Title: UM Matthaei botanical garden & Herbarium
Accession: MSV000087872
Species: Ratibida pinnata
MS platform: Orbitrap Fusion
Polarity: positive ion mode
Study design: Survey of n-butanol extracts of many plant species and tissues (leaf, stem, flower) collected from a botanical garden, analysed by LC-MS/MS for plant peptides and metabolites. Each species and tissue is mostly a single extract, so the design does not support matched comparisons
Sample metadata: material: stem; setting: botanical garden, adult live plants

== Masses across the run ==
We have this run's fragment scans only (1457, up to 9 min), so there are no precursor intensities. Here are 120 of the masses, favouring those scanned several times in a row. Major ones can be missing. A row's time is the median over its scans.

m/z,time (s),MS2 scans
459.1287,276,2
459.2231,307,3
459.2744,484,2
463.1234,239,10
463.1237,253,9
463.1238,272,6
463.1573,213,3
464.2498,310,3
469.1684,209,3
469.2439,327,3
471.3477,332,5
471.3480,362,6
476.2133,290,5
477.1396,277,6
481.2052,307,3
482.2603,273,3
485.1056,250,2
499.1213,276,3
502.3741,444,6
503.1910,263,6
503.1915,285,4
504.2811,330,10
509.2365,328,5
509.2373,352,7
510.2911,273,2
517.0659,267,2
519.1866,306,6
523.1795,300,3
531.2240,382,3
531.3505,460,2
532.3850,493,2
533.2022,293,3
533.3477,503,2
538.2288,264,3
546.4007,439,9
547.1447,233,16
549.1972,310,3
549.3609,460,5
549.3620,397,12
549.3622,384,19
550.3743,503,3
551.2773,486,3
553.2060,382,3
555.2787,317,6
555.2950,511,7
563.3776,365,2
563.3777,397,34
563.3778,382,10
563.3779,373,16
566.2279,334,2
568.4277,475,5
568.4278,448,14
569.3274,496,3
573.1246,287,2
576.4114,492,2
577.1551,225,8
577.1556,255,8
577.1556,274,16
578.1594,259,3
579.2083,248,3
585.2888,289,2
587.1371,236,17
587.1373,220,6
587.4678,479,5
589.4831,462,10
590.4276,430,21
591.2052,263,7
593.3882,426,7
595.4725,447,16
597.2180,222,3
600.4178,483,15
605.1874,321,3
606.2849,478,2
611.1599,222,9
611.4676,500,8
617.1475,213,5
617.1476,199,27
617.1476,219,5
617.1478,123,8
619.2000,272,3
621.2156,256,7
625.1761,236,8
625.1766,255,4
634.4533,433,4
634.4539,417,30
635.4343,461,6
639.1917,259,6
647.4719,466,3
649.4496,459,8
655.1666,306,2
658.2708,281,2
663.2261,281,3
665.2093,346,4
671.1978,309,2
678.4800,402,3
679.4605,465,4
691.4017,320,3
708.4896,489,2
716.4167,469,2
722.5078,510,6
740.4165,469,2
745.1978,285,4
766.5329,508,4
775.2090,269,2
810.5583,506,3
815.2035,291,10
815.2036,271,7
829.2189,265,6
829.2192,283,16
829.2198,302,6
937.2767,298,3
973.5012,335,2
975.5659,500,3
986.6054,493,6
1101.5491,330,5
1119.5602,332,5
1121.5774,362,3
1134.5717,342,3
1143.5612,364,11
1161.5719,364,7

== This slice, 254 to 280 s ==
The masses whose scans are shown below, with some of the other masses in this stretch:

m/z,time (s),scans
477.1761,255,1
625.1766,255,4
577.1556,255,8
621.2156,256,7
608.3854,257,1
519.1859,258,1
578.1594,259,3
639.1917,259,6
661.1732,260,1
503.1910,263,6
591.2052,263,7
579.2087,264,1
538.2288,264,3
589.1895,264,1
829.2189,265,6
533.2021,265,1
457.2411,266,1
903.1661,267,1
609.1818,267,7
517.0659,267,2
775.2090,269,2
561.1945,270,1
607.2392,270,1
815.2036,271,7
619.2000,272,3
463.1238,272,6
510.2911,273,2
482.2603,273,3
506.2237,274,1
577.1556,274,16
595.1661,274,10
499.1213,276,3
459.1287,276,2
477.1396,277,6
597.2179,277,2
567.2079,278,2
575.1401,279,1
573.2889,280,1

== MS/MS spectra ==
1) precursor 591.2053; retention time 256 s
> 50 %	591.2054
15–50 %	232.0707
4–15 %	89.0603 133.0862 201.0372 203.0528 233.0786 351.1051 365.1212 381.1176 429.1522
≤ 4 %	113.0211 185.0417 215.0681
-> Likely formula C27H36O13 ([M+Na]+, ion C27H36NaO13+). Estimated probability 0.92.
Peak assignments:
m/z 591.2054 C27H36NaO13+ precursor
m/z 429.1522 C21H26NaO8+
m/z 365.1212 C16H22NaO8+
m/z 351.1051 C15H20NaO8+
m/z 233.0786 C11H14NaO4+
m/z 232.0707 C11H13NaO4+•
m/z 215.0681 C11H12NaO3+
m/z 203.0528 C6H12NaO6+
m/z 201.0372 C6H10NaO6+
m/z 185.0417 C6H10NaO5+
m/z 133.0862 C6H13O3+
m/z 113.0211 C3H6NaO3+
m/z 89.0603 C4H9O2+
Structure candidates for C27H36O13 [M+Na]+, most likely first:
0.17 Citrusin B, COc1cc(C(O)C(CO)Oc2c(OC)cc(C=CCO)cc2OC)ccc1OC1OC(CO)C(O)C(O)C1O
0.14 COc1cc(C(O)C(COC2OC(CO)C(O)C(O)C2O)Oc2c(OC)cc(CC=CO)cc2OC)ccc1O
0.12 Guaiacylglycerol beta-sinapyl ether 7-O-glucoside, COc1cc(C(OC2OC(CO)C(O)C(O)C2O)C(CO)Oc2c(OC)cc(C=CCO)cc2OC)ccc1O
0.57 not listed

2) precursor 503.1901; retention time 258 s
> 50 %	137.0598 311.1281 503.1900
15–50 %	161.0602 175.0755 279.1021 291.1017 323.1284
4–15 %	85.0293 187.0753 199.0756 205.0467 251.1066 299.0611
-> Composition C26H31O10+; not identified further. Estimated probability 1.00.
Peak assignments:
m/z 503.1900 C26H31O10+ precursor
m/z 323.1284 C20H19O4+
m/z 311.1281 C19H19O4+
m/z 291.1017 C19H15O3+
m/z 279.1021 C18H15O3+
m/z 251.1066 C17H15O2+
m/z 199.0756 C13H11O2+
m/z 187.0753 C12H11O2+
m/z 175.0755 C11H11O2+
m/z 161.0602 C10H9O2+
m/z 137.0598 C8H9O2+
m/z 85.0293 C4H5O2+

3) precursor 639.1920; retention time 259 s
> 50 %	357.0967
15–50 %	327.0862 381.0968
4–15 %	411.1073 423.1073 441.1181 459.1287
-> Likely formula C29H34O16 ([M+H]+, ion C29H35O16+). Estimated probability 0.99. Likely class: Flavonoids.
Peak assignments:
m/z 459.1287 C23H23O10+
m/z 441.1181 C23H21O9+
m/z 411.1073 C22H19O8+
m/z 381.0968 C21H17O7+
m/z 357.0967 C19H17O7+
m/z 327.0862 C18H15O6+

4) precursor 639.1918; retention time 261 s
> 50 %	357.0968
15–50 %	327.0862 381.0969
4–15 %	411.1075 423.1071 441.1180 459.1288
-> Likely formula C29H34O16 ([M+H]+, ion C29H35O16+). Estimated probability 0.99. Likely class: Flavonoids.
Peak assignments:
m/z 459.1288 C23H23O10+
m/z 441.1180 C23H21O9+
m/z 411.1075 C22H19O8+
m/z 381.0969 C21H17O7+
m/z 357.0968 C19H17O7+
m/z 327.0862 C18H15O6+

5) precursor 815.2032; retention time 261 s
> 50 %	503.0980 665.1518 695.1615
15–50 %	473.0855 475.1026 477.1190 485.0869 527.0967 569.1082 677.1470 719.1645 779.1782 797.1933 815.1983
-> Likely formula C38H38O20 ([M+H]+, ion C38H39O20+). Estimated probability 0.95.
Peak assignments:
m/z 815.1983 C38H39O20+ precursor
m/z 797.1933 C38H37O19+
m/z 695.1615 C34H31O16+
m/z 665.1518 C33H29O15+
m/z 527.0967 C29H19O10+
m/z 503.0980 C27H19O10+
m/z 485.0869 C27H17O9+
m/z 477.1190 C26H21O9+
m/z 475.1026 C26H19O9+
m/z 473.0855 C26H17O9+

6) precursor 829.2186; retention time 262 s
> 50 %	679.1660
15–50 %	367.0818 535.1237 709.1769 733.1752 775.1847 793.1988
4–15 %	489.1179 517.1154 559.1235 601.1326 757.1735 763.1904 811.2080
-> Likely formula C39H40O20 ([M+H]+, ion C39H41O20+). Estimated probability 0.91.
Peak assignments:
m/z 811.2080 C39H39O19+
m/z 793.1988 C39H37O18+
m/z 763.1904 C38H35O17+
m/z 733.1752 C37H33O16+
m/z 709.1769 C35H33O16+
m/z 679.1660 C34H31O15+
m/z 601.1326 C32H25O12+
m/z 559.1235 C30H23O11+
m/z 535.1237 C28H23O11+
m/z 517.1154 C28H21O10+
m/z 489.1179 C27H21O9+
m/z 367.0818 C20H15O7+

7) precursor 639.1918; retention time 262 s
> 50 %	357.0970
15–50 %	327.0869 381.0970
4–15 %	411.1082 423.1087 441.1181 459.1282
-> Likely formula C29H34O16 ([M+H]+, ion C29H35O16+). Estimated probability 0.99. Likely class: Flavonoids.
Peak assignments:
m/z 459.1282 C23H23O10+
m/z 441.1181 C23H21O9+
m/z 411.1082 C22H19O8+
m/z 381.0970 C21H17O7+
m/z 357.0970 C19H17O7+
m/z 327.0869 C18H15O6+

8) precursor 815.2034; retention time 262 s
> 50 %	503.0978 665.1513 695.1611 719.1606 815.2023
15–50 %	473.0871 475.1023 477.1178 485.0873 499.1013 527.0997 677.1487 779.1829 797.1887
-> Likely formula C38H38O20 ([M+H]+, ion C38H39O20+). Estimated probability 0.94.
Peak assignments:
m/z 815.2023 C38H39O20+ precursor
m/z 779.1829 C38H35O18+
m/z 719.1606 C36H31O16+
m/z 695.1611 C34H31O16+
m/z 677.1487 C34H29O15+
m/z 665.1513 C33H29O15+
m/z 527.0997 C29H19O10+
m/z 503.0978 C27H19O10+
m/z 499.1013 C28H19O9+
m/z 485.0873 C27H17O9+
m/z 477.1178 C26H21O9+
m/z 475.1023 C26H19O9+
m/z 473.0871 C26H17O9+

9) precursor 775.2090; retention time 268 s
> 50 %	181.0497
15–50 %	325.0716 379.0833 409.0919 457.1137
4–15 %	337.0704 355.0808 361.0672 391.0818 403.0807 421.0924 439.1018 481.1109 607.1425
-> Likely formula C36H38O19 ([M+H]+, ion C36H39O19+). Estimated probability 0.98. Likely class: Flavonoids.
Peak assignments:
m/z 457.1137 C23H21O10+
m/z 439.1018 C23H19O9+
m/z 421.0924 C23H17O8+
m/z 409.0919 C22H17O8+
m/z 403.0807 C23H15O7+
m/z 391.0818 C22H15O7+
m/z 355.0808 C19H15O7+
m/z 337.0704 C19H13O6+
m/z 325.0716 C18H13O6+
m/z 181.0497 C9H9O4+

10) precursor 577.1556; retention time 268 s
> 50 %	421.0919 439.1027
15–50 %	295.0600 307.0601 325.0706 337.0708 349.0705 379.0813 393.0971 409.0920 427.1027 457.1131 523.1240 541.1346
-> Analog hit: 5,7-dihydroxy-3-(4-hydroxyphenyl)-6,8-bis[3,4,5-trihydroxy-6-(hydroxymethyl)oxan-2-yl]chromen-4-one | O=c1c(-c2ccc(O)cc2)coc2c(C3OC(CO)C(O)C(O)C3O)c(O)c(C3OC(CO)C(O)C(O)C3O)c(O)c12 | [M+H]+ | delta -18.0106 | -H2O. That gives C27H29O14+. The link is tentative.
Peak assignments:
m/z 541.1346 C27H25O12+
m/z 523.1240 C27H23O11+
m/z 457.1131 C23H21O10+
m/z 439.1027 C23H19O9+
m/z 427.1027 C22H19O9+
m/z 409.0920 C22H17O8+
m/z 379.0813 C21H15O7+
m/z 349.0705 C20H13O6+
m/z 337.0708 C19H13O6+
m/z 325.0706 C18H13O6+
m/z 307.0601 C18H11O5+
m/z 295.0600 C17H11O5+

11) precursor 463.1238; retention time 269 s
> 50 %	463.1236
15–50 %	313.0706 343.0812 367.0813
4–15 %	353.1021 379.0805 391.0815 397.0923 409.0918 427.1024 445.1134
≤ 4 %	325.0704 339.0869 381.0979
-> Composition C22H23O11+; not identified further. Estimated probability 1.00. Likely class: Flavonoids.
Peak assignments:
m/z 463.1236 C22H23O11+ precursor
m/z 445.1134 C22H21O10+
m/z 427.1024 C22H19O9+
m/z 409.0918 C22H17O8+
m/z 397.0923 C21H17O8+
m/z 391.0815 C22H15O7+
m/z 381.0979 C21H17O7+
m/z 379.0805 C21H15O7+
m/z 367.0813 C20H15O7+
m/z 353.1021 C20H17O6+
m/z 343.0812 C18H15O7+
m/z 339.0869 C19H15O6+
m/z 325.0704 C18H13O6+
m/z 313.0706 C17H13O6+

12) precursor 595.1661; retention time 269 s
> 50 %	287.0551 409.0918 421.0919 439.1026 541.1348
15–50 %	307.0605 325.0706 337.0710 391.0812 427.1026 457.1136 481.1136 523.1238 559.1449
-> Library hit: Vicenin 2; C27H30O15; [M+H]+; O=c1cc(-c2ccc(O)cc2)oc2c(C3OC(CO)C(O)C(O)C3O)c(O)c(C3OC(CO)C(O)C(O)C3O)c(O)c12. A positional isomer or stereoisomer could give the same spectrum. Compound class: Flavonoids.
Peak assignments:
m/z 559.1449 C27H27O13+
m/z 541.1348 C27H25O12+
m/z 523.1238 C27H23O11+
m/z 481.1136 C25H21O10+
m/z 457.1136 C23H21O10+
m/z 427.1026 C22H19O9+
m/z 337.0710 C19H13O6+
m/z 325.0706 C18H13O6+
m/z 307.0605 C18H11O5+
m/z 287.0551 C15H11O6+

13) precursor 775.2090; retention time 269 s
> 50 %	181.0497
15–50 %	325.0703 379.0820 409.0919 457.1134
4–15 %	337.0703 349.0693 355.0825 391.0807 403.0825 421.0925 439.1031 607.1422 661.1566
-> Likely formula C36H38O19 ([M+H]+, ion C36H39O19+). Estimated probability 0.99. Likely class: Flavonoids.
Peak assignments:
m/z 661.1566 C34H29O14+
m/z 457.1134 C23H21O10+
m/z 439.1031 C23H19O9+
m/z 421.0925 C23H17O8+
m/z 409.0919 C22H17O8+
m/z 403.0825 C23H15O7+
m/z 391.0807 C22H15O7+
m/z 379.0820 C21H15O7+
m/z 355.0825 C19H15O7+
m/z 337.0703 C19H13O6+
m/z 325.0703 C18H13O6+
m/z 181.0497 C9H9O4+

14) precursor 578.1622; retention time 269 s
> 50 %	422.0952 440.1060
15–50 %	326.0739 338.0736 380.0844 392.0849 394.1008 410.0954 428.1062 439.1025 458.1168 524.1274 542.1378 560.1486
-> Formula only (level 4): C24H22F3N7O7, [M+H]+.
Peak assignments:
m/z 560.1486 C24H21F3N7O6+
m/z 542.1378 C24H20F2N6O7+•
m/z 439.1025 C22H14F3N4O3+

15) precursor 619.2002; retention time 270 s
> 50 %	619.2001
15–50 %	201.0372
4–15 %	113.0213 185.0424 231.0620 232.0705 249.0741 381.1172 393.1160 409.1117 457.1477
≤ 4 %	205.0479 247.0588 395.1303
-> Likely formula C28H36O14 ([M+Na]+, ion C28H36NaO14+). Estimated probability 0.96.
Peak assignments:
m/z 619.2001 C28H36NaO14+ precursor
m/z 457.1477 C22H26NaO9+
m/z 409.1117 C17H22NaO10+
m/z 395.1303 C17H24NaO9+
m/z 393.1160 C17H22NaO9+
m/z 249.0741 C11H14NaO5+
m/z 247.0588 C11H12NaO5+
m/z 232.0705 C11H13NaO4+•
m/z 205.0479 C9H10NaO4+
m/z 201.0372 C6H10NaO6+
m/z 185.0424 C6H10NaO5+
m/z 113.0213 C3H6NaO3+

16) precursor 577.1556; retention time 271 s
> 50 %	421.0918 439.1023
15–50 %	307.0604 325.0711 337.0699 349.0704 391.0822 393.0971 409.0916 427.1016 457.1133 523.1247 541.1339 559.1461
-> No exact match. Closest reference: 5,7-dihydroxy-3-(4-hydroxyphenyl)-6,8-bis[3,4,5-trihydroxy-6-(hydroxymethyl)oxan-2-yl]chromen-4-one, O=c1c(-c2ccc(O)cc2)coc2c(C3OC(CO)C(O)C(O)C3O)c(O)c(C3OC(CO)C(O)C(O)C3O)c(O)c12 ([M+H]+ 595.1657), shifted by -18.0106 (-H2O). That gives C27H29O14+. The link is tentative.
Peak assignments:
m/z 559.1461 C27H27O13+
m/z 541.1339 C27H25O12+
m/z 523.1247 C27H23O11+
m/z 457.1133 C23H21O10+
m/z 439.1023 C23H19O9+
m/z 427.1016 C22H19O9+
m/z 409.0916 C22H17O8+
m/z 349.0704 C20H13O6+
m/z 337.0699 C19H13O6+
m/z 325.0711 C18H13O6+
m/z 307.0604 C18H11O5+

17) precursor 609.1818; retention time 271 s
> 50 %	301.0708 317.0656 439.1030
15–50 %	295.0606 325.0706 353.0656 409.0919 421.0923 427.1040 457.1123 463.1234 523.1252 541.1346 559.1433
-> Likely formula C28H32O15 ([M+H]+, ion C28H33O15+). Estimated probability 0.96.
Peak assignments:
m/z 559.1433 C27H27O13+
m/z 541.1346 C27H25O12+
m/z 523.1252 C27H23O11+
m/z 463.1234 C22H23O11+
m/z 457.1123 C23H21O10+
m/z 427.1040 C22H19O9+
m/z 353.0656 C19H13O7+
m/z 325.0706 C18H13O6+
m/z 317.0656 C16H13O7+
m/z 301.0708 C16H13O6+
m/z 295.0606 C17H11O5+

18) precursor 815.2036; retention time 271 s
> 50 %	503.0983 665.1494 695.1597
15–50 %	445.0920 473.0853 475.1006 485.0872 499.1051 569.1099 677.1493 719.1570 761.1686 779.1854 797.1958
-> Likely formula C38H38O20 ([M+H]+, ion C38H39O20+). Estimated probability 0.94.
Peak assignments:
m/z 797.1958 C38H37O19+
m/z 779.1854 C38H35O18+
m/z 695.1597 C34H31O16+
m/z 677.1493 C34H29O15+
m/z 665.1494 C33H29O15+
m/z 503.0983 C27H19O10+
m/z 485.0872 C27H17O9+
m/z 445.0920 C25H17O8+

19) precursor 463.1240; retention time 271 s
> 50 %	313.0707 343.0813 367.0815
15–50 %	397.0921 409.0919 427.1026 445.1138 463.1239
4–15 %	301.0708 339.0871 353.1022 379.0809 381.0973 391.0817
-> Composition C22H23O11+; not identified further. Estimated probability 1.00. Likely class: Flavonoids.
Peak assignments:
m/z 463.1239 C22H23O11+ precursor
m/z 445.1138 C22H21O10+
m/z 427.1026 C22H19O9+
m/z 409.0919 C22H17O8+
m/z 397.0921 C21H17O8+
m/z 391.0817 C22H15O7+
m/z 381.0973 C21H17O7+
m/z 379.0809 C21H15O7+
m/z 367.0815 C20H15O7+
m/z 353.1022 C20H17O6+
m/z 343.0813 C18H15O7+
m/z 339.0871 C19H15O6+
m/z 313.0707 C17H13O6+
m/z 301.0708 C16H13O6+

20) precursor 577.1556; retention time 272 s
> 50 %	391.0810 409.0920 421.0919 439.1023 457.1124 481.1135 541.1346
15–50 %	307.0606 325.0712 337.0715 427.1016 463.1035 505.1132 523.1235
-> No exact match. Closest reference: 5,7-dihydroxy-3-(4-hydroxyphenyl)-6,8-bis[3,4,5-trihydroxy-6-(hydroxymethyl)oxan-2-yl]chromen-4-one, O=c1c(-c2ccc(O)cc2)coc2c(C3OC(CO)C(O)C(O)C3O)c(O)c(C3OC(CO)C(O)C(O)C3O)c(O)c12 ([M+H]+ 595.1657), shifted by -18.0106 (-H2O). That gives C27H29O14+. The link is tentative.
Peak assignments:
m/z 541.1346 C27H25O12+
m/z 523.1235 C27H23O11+
m/z 505.1132 C27H21O10+
m/z 481.1135 C25H21O10+
m/z 463.1035 C25H19O9+
m/z 457.1124 C23H21O10+
m/z 439.1023 C23H19O9+
m/z 427.1016 C22H19O9+
m/z 409.0920 C22H17O8+
m/z 337.0715 C19H13O6+
m/z 325.0712 C18H13O6+
m/z 307.0606 C18H11O5+

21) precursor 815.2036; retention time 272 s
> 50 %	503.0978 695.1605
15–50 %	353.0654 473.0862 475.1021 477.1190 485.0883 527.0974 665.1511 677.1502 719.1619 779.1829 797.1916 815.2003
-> Likely formula C38H38O20 ([M+H]+, ion C38H39O20+). Estimated probability 0.95.
Peak assignments:
m/z 815.2003 C38H39O20+ precursor
m/z 797.1916 C38H37O19+
m/z 779.1829 C38H35O18+
m/z 719.1619 C36H31O16+
m/z 695.1605 C34H31O16+
m/z 677.1502 C34H29O15+
m/z 665.1511 C33H29O15+
m/z 527.0974 C29H19O10+
m/z 503.0978 C27H19O10+
m/z 485.0883 C27H17O9+
m/z 477.1190 C26H21O9+
m/z 475.1021 C26H19O9+
m/z 473.0862 C26H17O9+
m/z 353.0654 C19H13O7+

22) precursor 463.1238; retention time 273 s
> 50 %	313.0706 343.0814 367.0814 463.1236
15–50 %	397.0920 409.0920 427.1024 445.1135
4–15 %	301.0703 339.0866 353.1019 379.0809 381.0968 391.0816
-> Composition C22H23O11+; not identified further. Estimated probability 1.00. Likely class: Flavonoids.
Peak assignments:
m/z 463.1236 C22H23O11+ precursor
m/z 445.1135 C22H21O10+
m/z 427.1024 C22H19O9+
m/z 409.0920 C22H17O8+
m/z 397.0920 C21H17O8+
m/z 391.0816 C22H15O7+
m/z 381.0968 C21H17O7+
m/z 379.0809 C21H15O7+
m/z 367.0814 C20H15O7+
m/z 353.1019 C20H17O6+
m/z 343.0814 C18H15O7+
m/z 339.0866 C19H15O6+
m/z 313.0706 C17H13O6+
m/z 301.0703 C16H13O6+

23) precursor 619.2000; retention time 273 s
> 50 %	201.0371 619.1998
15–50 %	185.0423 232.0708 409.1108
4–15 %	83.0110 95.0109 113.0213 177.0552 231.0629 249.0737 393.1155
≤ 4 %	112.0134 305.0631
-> Likely formula C28H36O14 ([M+Na]+, ion C28H36NaO14+). Estimated probability 0.98.
Peak assignments:
m/z 619.1998 C28H36NaO14+ precursor
m/z 409.1108 C17H22NaO10+
m/z 393.1155 C17H22NaO9+
m/z 305.0631 C13H14NaO7+
m/z 249.0737 C11H14NaO5+
m/z 232.0708 C11H13NaO4+•
m/z 231.0629 C11H12NaO4+
m/z 201.0371 C6H10NaO6+
m/z 185.0423 C6H10NaO5+
m/z 177.0552 C10H9O3+
m/z 113.0213 C3H6NaO3+
m/z 95.0109 C3H4NaO2+
m/z 83.0110 C2H4NaO2+

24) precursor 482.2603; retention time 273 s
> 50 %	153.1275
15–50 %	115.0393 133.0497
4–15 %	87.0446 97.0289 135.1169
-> Likely formula C21H36O11 ([M+NH4]+, ion C21H40NO11+). Estimated probability 0.98.
Peak assignments:
m/z 153.1275 C10H17O+
m/z 135.1169 C10H15+
m/z 133.0497 C5H9O4+
m/z 115.0393 C5H7O3+
m/z 97.0289 C5H5O2+
m/z 87.0446 C4H7O2+
Structure candidates for C21H36O11 [M+NH4]+, most likely first:
0.13 C=CC1(C)CCC(C(C)(C)OC2OC(COC3OCC(O)(CO)C3O)C(O)C(O)C2O)O1
0.04 CC1(C)C2CCC(O)(COC3OC(COC4OCC(O)(CO)C4O)C(O)C(O)C3O)C1C2
0.04 CC1(C)OC2(C)CCC1CC2OC1OC(COC2OCC(O)(CO)C2O)C(O)C(O)C1O
0.04 Linalool oxide D 3-[apiosyl-(1->6)-glucoside], C=CC1(C)CCC(OC2OC(COC3OCC(O)(CO)C3O)C(O)C(O)C2O)C(C)(C)O1
0.75 not listed

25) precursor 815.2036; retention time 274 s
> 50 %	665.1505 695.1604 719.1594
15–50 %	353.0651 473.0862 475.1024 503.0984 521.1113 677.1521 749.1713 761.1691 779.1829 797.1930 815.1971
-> Likely formula C38H38O20 ([M+H]+, ion C38H39O20+). Estimated probability 0.94.
Peak assignments:
m/z 815.1971 C38H39O20+ precursor
m/z 797.1930 C38H37O19+
m/z 779.1829 C38H35O18+
m/z 749.1713 C37H33O17+
m/z 719.1594 C36H31O16+
m/z 695.1604 C34H31O16+
m/z 677.1521 C34H29O15+
m/z 665.1505 C33H29O15+
m/z 503.0984 C27H19O10+
m/z 475.1024 C26H19O9+
m/z 473.0862 C26H17O9+
m/z 353.0651 C19H13O7+

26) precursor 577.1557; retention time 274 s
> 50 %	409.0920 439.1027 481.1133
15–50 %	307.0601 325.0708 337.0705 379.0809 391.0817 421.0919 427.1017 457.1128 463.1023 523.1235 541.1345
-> Composition C27H29O14+; not identified further. Estimated probability 1.00.
Peak assignments:
m/z 541.1345 C27H25O12+
m/z 523.1235 C27H23O11+
m/z 481.1133 C25H21O10+
m/z 463.1023 C25H19O9+
m/z 457.1128 C23H21O10+
m/z 439.1027 C23H19O9+
m/z 427.1017 C22H19O9+
m/z 409.0920 C22H17O8+
m/z 379.0809 C21H15O7+
m/z 337.0705 C19H13O6+
m/z 325.0708 C18H13O6+
m/z 307.0601 C18H11O5+

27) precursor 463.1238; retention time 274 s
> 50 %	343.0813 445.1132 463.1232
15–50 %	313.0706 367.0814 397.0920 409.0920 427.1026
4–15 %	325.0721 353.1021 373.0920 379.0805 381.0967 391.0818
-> Composition C22H23O11+; not identified further. Estimated probability 1.00.
Peak assignments:
m/z 463.1232 C22H23O11+ precursor
m/z 445.1132 C22H21O10+
m/z 427.1026 C22H19O9+
m/z 409.0920 C22H17O8+
m/z 397.0920 C21H17O8+
m/z 391.0818 C22H15O7+
m/z 381.0967 C21H17O7+
m/z 379.0805 C21H15O7+
m/z 373.0920 C19H17O8+
m/z 367.0814 C20H15O7+
m/z 353.1021 C20H17O6+
m/z 343.0813 C18H15O7+
m/z 325.0721 C18H13O6+
m/z 313.0706 C17H13O6+

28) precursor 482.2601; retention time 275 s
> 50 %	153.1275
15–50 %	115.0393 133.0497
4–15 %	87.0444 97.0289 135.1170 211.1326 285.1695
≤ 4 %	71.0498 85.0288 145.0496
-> Likely formula C21H36O11 ([M+NH4]+, ion C21H40NO11+). Estimated probability 0.97.
Peak assignments:
m/z 285.1695 C15H25O5+
m/z 211.1326 C12H19O3+
m/z 153.1275 C10H17O+
m/z 135.1170 C10H15+
m/z 133.0497 C5H9O4+
m/z 115.0393 C5H7O3+
m/z 97.0289 C5H5O2+
m/z 87.0444 C4H7O2+
Structure candidates for C21H36O11 [M+NH4]+, most likely first:
0.13 C=CC1(C)CCC(C(C)(C)OC2OC(COC3OCC(O)(CO)C3O)C(O)C(O)C2O)O1
0.04 CC1(C)C2CCC(O)(COC3OC(COC4OCC(O)(CO)C4O)C(O)C(O)C3O)C1C2
0.04 CC1(C)OC2(C)CCC1CC2OC1OC(COC2OCC(O)(CO)C2O)C(O)C(O)C1O
0.04 Linalool oxide D 3-[apiosyl-(1->6)-glucoside], C=CC1(C)CCC(OC2OC(COC3OCC(O)(CO)C3O)C(O)C(O)C2O)C(C)(C)O1
0.75 not listed

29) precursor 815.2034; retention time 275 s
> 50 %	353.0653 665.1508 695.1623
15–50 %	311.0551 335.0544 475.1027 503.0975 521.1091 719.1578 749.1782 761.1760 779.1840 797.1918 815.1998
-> Likely formula C38H38O20 ([M+H]+, ion C38H39O20+). Estimated probability 0.92.
Peak assignments:
m/z 815.1998 C38H39O20+ precursor
m/z 797.1918 C38H37O19+
m/z 779.1840 C38H35O18+
m/z 695.1623 C34H31O16+
m/z 665.1508 C33H29O15+
m/z 521.1091 C27H21O11+
m/z 503.0975 C27H19O10+
m/z 475.1027 C26H19O9+
m/z 353.0653 C19H13O7+
m/z 335.0544 C19H11O6+
m/z 311.0551 C17H11O6+

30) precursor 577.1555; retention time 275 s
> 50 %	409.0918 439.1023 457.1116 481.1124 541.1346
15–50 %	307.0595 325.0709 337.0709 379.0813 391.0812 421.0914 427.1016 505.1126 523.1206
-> Composition C27H29O14+; not identified further. Estimated probability 1.00.
Peak assignments:
m/z 541.1346 C27H25O12+
m/z 505.1126 C27H21O10+
m/z 481.1124 C25H21O10+
m/z 439.1023 C23H19O9+
m/z 427.1016 C22H19O9+
m/z 409.0918 C22H17O8+
m/z 379.0813 C21H15O7+
m/z 337.0709 C19H13O6+
m/z 325.0709 C18H13O6+
m/z 307.0595 C18H11O5+

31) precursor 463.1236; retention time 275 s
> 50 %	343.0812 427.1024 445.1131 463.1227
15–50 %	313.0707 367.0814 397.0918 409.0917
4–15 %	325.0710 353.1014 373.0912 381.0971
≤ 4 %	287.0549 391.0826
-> Composition C22H23O11+; not identified further. Estimated probability 1.00. Likely class: Flavonoids.
Peak assignments:
m/z 463.1227 C22H23O11+ precursor
m/z 445.1131 C22H21O10+
m/z 427.1024 C22H19O9+
m/z 409.0917 C22H17O8+
m/z 397.0918 C21H17O8+
m/z 391.0826 C22H15O7+
m/z 381.0971 C21H17O7+
m/z 373.0912 C19H17O8+
m/z 367.0814 C20H15O7+
m/z 353.1014 C20H17O6+
m/z 343.0812 C18H15O7+
m/z 325.0710 C18H13O6+
m/z 313.0707 C17H13O6+

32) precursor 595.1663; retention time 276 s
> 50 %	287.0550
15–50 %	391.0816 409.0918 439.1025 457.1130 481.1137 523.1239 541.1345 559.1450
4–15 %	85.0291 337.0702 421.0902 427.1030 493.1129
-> Composition C27H31O15+; not identified further. Estimated probability 1.00.
Peak assignments:
m/z 559.1450 C27H27O13+
m/z 541.1345 C27H25O12+
m/z 523.1239 C27H23O11+
m/z 493.1129 C26H21O10+
m/z 481.1137 C25H21O10+
m/z 457.1130 C23H21O10+
m/z 427.1030 C22H19O9+
m/z 337.0702 C19H13O6+
m/z 287.0550 C15H11O6+
m/z 85.0291 C4H5O2+

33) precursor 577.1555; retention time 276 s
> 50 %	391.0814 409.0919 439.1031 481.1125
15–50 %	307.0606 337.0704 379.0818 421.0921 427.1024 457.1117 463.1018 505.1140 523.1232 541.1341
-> Composition C27H29O14+; not identified further. Estimated probability 1.00.
Peak assignments:
m/z 541.1341 C27H25O12+
m/z 523.1232 C27H23O11+
m/z 505.1140 C27H21O10+
m/z 481.1125 C25H21O10+
m/z 463.1018 C25H19O9+
m/z 457.1117 C23H21O10+
m/z 439.1031 C23H19O9+
m/z 427.1024 C22H19O9+
m/z 409.0919 C22H17O8+
m/z 379.0818 C21H15O7+
m/z 337.0704 C19H13O6+
m/z 307.0606 C18H11O5+

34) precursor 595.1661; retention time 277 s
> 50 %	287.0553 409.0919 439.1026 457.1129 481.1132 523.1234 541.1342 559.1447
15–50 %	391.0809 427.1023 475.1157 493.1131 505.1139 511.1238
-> Level 3: C27H30O15 | [M+H]+ | Vicenin 2 or isomer | O=c1cc(-c2ccc(O)cc2)oc2c(C3OC(CO)C(O)C(O)C3O)c(O)c(C3OC(CO)C(O)C(O)C3O)c(O)c12. (Phenylpropanoids and polyketides / Flavonoids).
Peak assignments:
m/z 559.1447 C27H27O13+
m/z 541.1342 C27H25O12+
m/z 523.1234 C27H23O11+
m/z 511.1238 C26H23O11+
m/z 481.1132 C25H21O10+
m/z 457.1129 C23H21O10+
m/z 427.1023 C22H19O9+
m/z 287.0553 C15H11O6+

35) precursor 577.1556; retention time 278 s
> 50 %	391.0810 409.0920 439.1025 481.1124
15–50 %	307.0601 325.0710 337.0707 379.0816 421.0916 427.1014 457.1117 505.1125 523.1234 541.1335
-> Composition C27H29O14+; not identified further. Estimated probability 1.00.
Peak assignments:
m/z 541.1335 C27H25O12+
m/z 523.1234 C27H23O11+
m/z 505.1125 C27H21O10+
m/z 481.1124 C25H21O10+
m/z 457.1117 C23H21O10+
m/z 439.1025 C23H19O9+
m/z 427.1014 C22H19O9+
m/z 409.0920 C22H17O8+
m/z 379.0816 C21H15O7+
m/z 337.0707 C19H13O6+
m/z 325.0710 C18H13O6+
m/z 307.0601 C18H11O5+

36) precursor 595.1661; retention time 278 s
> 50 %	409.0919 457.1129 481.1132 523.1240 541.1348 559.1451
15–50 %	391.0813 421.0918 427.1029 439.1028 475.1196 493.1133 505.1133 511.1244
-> C27H30O15, [M+H]+: Vicenin 2 or an isomer (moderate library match). O=c1cc(-c2ccc(O)cc2)oc2c(C3OC(CO)C(O)C(O)C3O)c(O)c(C3OC(CO)C(O)C(O)C3O)c(O)c12 The isomer 5,7-dihydroxy-3-(4-hydroxyphenyl)-6,8-bis[3,4,5-trihydroxy-6-(hydroxymethyl)oxan-2-yl]chromen-4-one (O=c1c(-c2ccc(O)cc2)coc2c(C3OC(CO)C(O)C(O)C3O)c(O)c(C3OC(CO)C(O)C(O)C3O)c(O)c12) fits about as well.
Peak assignments:
m/z 559.1451 C27H27O13+
m/z 541.1348 C27H25O12+
m/z 523.1240 C27H23O11+
m/z 511.1244 C26H23O11+
m/z 481.1132 C25H21O10+
m/z 457.1129 C23H21O10+
m/z 427.1029 C22H19O9+

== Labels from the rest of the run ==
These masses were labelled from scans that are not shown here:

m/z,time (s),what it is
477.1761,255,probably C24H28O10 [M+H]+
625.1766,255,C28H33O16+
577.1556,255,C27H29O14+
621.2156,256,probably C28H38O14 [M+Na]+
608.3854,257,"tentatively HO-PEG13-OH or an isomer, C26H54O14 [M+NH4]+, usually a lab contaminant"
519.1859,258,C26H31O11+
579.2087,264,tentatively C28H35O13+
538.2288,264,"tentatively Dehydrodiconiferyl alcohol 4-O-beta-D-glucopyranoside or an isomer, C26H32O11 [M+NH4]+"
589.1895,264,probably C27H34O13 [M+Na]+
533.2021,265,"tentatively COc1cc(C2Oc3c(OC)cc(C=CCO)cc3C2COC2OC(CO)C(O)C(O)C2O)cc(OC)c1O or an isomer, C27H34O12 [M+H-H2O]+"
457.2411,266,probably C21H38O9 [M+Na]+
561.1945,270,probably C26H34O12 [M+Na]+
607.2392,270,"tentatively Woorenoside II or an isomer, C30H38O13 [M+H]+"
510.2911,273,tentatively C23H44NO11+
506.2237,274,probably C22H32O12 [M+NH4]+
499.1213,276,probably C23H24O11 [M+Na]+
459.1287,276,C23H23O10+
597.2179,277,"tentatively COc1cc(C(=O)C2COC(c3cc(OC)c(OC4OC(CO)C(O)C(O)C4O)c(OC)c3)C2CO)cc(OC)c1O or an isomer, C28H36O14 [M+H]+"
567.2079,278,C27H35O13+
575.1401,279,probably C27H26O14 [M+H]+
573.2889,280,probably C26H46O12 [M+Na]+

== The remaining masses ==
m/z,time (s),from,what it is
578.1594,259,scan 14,probably C24H22F3N7O7 [M+H]+
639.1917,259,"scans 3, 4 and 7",probably C29H34O16 [M+H]+
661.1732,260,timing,probably [M+Na]+ of the molecule that gives 639.1917 (C29H34O16)
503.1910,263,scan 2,C26H31O10+
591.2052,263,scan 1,probably C27H36O13 [M+Na]+
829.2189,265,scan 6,probably C39H40O20 [M+H]+
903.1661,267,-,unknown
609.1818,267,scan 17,probably C28H32O15 [M+H]+
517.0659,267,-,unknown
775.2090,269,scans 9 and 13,probably C36H38O19 [M+H]+
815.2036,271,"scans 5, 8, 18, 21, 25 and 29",probably C38H38O20 [M+H]+
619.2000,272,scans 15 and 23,probably C28H36O14 [M+Na]+
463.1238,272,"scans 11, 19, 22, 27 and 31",C22H23O11+
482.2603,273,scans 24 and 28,probably C21H36O11 [M+NH4]+
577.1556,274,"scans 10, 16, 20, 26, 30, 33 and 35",C27H29O14+
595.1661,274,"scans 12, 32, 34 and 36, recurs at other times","putatively Vicenin 2, C27H30O15 [M+H]+ (perhaps background, or a peak's tail)"
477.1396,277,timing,probably [M+H]+ of the molecule that gives 499.1213 (C23H24O11)

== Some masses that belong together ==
- At 259 s, 2 masses probably come from one molecule, C29H34O16: 639.1917 [M+H]+ and 661.1732 [M+Na]+.
- At 276 s, 2 masses probably come from one molecule, C23H24O11: 499.1213 [M+Na]+ and 477.1396 [M+H]+.